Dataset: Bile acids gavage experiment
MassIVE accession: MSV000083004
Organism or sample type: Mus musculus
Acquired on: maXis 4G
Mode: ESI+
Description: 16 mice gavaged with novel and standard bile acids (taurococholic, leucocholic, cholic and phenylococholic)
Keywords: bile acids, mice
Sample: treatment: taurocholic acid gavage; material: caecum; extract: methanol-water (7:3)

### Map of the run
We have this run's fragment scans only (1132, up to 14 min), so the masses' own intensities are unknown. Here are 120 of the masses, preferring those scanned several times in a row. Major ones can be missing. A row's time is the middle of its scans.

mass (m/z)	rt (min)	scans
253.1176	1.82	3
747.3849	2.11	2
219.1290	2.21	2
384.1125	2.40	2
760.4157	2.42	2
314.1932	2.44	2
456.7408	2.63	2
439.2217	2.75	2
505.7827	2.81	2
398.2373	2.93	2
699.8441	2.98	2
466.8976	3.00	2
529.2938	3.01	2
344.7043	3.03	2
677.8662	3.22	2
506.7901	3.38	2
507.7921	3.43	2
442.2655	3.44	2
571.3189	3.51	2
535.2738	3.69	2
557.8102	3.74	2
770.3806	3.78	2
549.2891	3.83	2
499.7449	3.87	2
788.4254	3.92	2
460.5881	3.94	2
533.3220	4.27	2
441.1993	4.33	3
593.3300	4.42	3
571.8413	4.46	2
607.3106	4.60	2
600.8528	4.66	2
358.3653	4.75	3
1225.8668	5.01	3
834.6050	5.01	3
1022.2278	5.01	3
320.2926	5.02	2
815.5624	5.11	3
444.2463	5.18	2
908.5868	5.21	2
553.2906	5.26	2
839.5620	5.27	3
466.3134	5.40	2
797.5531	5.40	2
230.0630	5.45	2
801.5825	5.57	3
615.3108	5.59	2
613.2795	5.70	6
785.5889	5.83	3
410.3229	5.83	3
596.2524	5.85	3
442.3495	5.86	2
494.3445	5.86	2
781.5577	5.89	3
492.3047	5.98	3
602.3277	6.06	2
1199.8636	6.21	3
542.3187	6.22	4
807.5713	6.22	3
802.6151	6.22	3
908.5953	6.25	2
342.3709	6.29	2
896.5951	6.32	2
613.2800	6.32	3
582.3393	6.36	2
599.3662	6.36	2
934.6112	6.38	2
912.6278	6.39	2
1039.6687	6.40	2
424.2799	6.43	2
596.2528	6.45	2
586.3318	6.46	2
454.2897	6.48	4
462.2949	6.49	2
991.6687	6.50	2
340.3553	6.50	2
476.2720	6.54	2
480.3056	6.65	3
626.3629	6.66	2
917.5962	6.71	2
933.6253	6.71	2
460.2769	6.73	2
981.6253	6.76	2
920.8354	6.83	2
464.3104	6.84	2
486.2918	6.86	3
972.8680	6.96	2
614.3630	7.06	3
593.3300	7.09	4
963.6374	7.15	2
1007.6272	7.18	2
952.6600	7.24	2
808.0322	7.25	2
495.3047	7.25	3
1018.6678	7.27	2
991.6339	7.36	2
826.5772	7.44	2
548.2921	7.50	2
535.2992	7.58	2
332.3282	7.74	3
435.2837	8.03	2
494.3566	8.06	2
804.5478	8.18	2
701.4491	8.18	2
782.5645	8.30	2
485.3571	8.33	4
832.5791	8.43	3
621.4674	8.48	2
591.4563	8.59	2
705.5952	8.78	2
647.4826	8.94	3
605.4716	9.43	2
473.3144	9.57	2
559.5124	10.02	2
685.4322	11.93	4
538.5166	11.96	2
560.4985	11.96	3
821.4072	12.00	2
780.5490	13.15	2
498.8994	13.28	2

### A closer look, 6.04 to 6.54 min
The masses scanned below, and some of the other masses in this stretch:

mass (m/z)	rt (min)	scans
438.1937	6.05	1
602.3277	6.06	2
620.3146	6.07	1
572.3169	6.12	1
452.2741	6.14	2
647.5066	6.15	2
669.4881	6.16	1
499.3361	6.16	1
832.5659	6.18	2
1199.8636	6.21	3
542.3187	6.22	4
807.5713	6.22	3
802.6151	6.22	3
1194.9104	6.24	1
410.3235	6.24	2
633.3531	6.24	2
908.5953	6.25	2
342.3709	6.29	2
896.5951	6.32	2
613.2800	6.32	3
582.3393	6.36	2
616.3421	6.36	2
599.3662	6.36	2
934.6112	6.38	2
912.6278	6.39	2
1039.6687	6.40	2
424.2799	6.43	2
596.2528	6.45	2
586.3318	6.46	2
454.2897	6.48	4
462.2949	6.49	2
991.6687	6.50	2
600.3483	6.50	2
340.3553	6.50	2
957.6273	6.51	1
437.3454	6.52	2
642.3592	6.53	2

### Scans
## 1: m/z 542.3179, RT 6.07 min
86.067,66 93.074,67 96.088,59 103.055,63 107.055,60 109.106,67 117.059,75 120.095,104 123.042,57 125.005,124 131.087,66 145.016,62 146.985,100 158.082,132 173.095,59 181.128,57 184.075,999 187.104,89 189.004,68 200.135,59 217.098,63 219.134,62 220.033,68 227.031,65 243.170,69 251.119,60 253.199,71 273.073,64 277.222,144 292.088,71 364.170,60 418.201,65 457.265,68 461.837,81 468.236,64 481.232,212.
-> Tentative composition C28H49NO7P+. A better scan would help confirm this.

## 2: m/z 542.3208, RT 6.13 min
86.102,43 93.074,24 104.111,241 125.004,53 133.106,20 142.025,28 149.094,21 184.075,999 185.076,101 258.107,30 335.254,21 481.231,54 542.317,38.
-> Tentatively the lipid LPC 20:5 (C28H48NO7P, [M+H]+). A better scan would help confirm this. Estimated probability 0.68.
Assigned peaks:
184.075 = C12H10NO+

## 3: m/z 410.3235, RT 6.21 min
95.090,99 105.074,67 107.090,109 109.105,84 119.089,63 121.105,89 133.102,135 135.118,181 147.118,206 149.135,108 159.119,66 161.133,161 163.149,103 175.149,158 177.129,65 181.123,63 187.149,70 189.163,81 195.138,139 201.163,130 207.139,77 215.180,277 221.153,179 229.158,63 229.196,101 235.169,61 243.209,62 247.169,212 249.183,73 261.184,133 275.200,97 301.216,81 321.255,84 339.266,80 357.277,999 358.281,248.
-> Ion formula C24H44NO4+; adduct and structure open.

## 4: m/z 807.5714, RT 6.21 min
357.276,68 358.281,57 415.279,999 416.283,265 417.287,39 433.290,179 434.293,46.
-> Ion formula C48H80NaO8+; adduct and structure open. A better scan would help confirm this.

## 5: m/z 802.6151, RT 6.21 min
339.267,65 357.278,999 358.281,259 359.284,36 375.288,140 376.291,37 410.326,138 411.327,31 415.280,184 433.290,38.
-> Tentative composition C48H84NO8+. This ion alone may not settle the call. Estimated probability 0.82.
Assigned peaks:
410.326 = C24H44NO4+
375.288 = C24H39O3+
357.278 = C24H37O2+
339.267 = C24H35O+

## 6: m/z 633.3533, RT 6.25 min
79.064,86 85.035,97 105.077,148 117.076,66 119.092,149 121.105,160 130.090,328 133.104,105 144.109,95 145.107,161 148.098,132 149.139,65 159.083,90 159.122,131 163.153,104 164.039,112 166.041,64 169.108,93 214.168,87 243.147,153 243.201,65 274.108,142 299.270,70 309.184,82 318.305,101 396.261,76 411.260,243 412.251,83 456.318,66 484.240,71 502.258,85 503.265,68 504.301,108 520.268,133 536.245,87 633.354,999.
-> Small ions: 169.108 C7H13N4O+.

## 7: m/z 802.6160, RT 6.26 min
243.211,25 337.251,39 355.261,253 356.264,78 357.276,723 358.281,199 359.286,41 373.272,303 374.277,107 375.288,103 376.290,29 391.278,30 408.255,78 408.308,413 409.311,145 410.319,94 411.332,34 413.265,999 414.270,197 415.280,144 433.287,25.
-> Ion formula C48H84NO8+; adduct and structure open. This ion alone may not settle the call.

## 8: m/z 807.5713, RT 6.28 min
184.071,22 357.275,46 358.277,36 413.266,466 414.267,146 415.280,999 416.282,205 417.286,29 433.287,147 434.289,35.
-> Ion formula C48H80NaO8+; adduct and structure open.

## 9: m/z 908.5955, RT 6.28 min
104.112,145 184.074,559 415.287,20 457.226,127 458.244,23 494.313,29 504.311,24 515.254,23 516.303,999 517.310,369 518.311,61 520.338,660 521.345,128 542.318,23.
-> Tentative composition C50H87NO11P+. A better scan would help confirm this. Estimated probability 0.69.
Assigned peaks:
520.338 = C26H51NO7P+
517.310 = C30H46O5P+
516.303 = C30H45O5P+•
457.226 = C29H31NO4+•
184.074 = C5H15NO4P+

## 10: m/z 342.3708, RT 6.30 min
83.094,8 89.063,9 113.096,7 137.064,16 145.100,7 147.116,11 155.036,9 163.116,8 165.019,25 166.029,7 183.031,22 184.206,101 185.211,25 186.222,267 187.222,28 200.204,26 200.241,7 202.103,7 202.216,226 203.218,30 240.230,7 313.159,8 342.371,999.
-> Tentative composition C22H48NO+. A better scan would help confirm this. Estimated probability 0.75.
Assigned peaks:
342.371 = C22H48NO+ (precursor)
202.216 = C12H28NO+
186.222 = C12H28N+
184.206 = C12H26N+

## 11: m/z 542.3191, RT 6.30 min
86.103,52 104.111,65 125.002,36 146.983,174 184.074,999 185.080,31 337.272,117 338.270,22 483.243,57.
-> Tentatively the lipid LPC 20:5 (C28H48NO7P, [M+H]+). A better scan would help confirm this. Estimated probability 0.64.
Assigned peaks:
184.074 = C5H15NO4P+

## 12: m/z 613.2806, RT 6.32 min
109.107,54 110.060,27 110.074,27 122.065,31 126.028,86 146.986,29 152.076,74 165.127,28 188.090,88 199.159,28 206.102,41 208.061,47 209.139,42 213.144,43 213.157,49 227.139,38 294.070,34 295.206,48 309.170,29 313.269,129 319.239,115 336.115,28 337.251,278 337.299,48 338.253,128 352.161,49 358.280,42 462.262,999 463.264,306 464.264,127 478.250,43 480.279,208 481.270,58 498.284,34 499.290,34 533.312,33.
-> Ion formula C26H49N2O10S2+; adduct and structure open. A better scan would help confirm this.

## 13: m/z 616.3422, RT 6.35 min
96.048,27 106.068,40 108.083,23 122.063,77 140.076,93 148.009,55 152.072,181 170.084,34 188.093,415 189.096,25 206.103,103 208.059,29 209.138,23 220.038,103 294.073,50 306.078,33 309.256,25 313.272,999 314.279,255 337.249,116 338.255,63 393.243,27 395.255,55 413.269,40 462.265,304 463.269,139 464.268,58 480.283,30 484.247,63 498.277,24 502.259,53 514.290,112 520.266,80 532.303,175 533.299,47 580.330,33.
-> C27H55NO12P+; most likely C27H54NO12P as [M+H]+. No structure assigned.

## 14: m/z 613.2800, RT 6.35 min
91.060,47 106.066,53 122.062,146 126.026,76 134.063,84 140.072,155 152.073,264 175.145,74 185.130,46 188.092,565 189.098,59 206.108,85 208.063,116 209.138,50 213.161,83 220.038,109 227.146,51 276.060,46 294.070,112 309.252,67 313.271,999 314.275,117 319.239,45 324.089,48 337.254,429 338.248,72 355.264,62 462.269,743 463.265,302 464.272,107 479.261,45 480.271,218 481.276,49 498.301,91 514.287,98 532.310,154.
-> Ion formula C26H49N2O10S2+; adduct and structure open. A better scan would help confirm this. Estimated probability 0.97.
Assigned peaks:
532.310 = C26H46NO10+ (H3NS2 lost)
355.264 = C24H35O2+
338.248 = C23H32NO+
319.239 = C19H31N2O2+
309.252 = C18H33N2O2+
227.146 = C13H23OS+
213.161 = C11H21N2O2+
209.138 = C9H21O5+
208.063 = C13H8N2O+•
188.092 = C8H14NO4+
175.145 = C8H19N2O2+
140.072 = C7H10NO2+
134.063 = C5H12NOS+

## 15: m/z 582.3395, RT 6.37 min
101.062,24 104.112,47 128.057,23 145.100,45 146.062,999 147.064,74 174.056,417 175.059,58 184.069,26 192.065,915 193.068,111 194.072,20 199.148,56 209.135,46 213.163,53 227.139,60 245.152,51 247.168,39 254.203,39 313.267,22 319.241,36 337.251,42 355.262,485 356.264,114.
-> Ion formula C34H48NO7+; adduct and structure open. A better scan would help confirm this.

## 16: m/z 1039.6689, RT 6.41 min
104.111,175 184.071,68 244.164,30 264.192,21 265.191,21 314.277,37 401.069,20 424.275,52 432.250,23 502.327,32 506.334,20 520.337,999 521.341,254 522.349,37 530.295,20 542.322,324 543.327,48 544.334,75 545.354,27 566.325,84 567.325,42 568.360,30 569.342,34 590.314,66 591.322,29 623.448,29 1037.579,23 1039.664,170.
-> Tentative composition C52H101N2O14P2+. Some main peaks are unassigned, so the spectrum may be mixed.

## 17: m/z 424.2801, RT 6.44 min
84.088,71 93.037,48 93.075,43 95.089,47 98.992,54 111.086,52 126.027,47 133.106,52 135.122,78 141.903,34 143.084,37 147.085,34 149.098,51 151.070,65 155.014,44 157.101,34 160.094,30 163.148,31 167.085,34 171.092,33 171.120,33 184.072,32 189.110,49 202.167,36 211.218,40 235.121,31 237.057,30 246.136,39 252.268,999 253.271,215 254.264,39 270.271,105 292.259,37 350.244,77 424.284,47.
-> Tentative composition C20H43NO6P+. Estimated probability 0.74.
Assigned peaks:
424.284 = C20H43NO6P+ (precursor)
252.268 = C17H34N+

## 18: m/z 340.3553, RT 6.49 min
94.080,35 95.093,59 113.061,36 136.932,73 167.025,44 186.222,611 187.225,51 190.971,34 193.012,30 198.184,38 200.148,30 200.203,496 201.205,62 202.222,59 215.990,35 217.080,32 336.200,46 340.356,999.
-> Ion formula C22H46NO+; adduct and structure open. A better scan would help confirm this.

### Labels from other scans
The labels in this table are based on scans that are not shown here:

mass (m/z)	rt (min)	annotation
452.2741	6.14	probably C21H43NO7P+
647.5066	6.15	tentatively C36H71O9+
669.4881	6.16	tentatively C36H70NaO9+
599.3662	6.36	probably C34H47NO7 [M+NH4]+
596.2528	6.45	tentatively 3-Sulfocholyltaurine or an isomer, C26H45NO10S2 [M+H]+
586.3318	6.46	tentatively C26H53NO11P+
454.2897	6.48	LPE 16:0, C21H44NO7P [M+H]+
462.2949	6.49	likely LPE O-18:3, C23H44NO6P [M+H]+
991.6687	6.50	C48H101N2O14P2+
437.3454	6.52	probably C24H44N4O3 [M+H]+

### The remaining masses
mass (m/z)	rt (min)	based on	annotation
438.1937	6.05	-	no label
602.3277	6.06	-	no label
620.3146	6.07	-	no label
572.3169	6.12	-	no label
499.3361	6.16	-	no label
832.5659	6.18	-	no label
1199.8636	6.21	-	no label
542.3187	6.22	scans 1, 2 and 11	tentatively LPC 20:5, C28H48NO7P [M+H]+
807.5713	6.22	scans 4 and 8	probably C48H80NaO8+
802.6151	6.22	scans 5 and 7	tentatively C48H84NO8+
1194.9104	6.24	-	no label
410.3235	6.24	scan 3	probably C24H44NO4+
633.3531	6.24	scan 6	no label
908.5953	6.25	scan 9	tentatively C50H87NO11P+
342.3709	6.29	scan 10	tentatively C22H48NO+
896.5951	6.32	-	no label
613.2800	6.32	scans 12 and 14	probably C26H49N2O10S2+
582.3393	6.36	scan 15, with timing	probably [M+H]+ of the molecule that gives 599.3662 (C34H47NO7)
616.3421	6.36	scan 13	probably C27H54NO12P [M+H]+
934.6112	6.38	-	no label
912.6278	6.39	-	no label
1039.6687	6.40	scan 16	tentatively C52H101N2O14P2+ (the spectrum may be mixed)
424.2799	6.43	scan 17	tentatively C20H43NO6P+
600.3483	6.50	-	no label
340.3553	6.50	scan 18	probably C22H46NO+
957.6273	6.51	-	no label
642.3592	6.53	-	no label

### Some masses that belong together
- At 6.36 min, 2 masses probably come from one molecule, C34H47NO7: 599.3662 [M+NH4]+ and 582.3393 [M+H]+.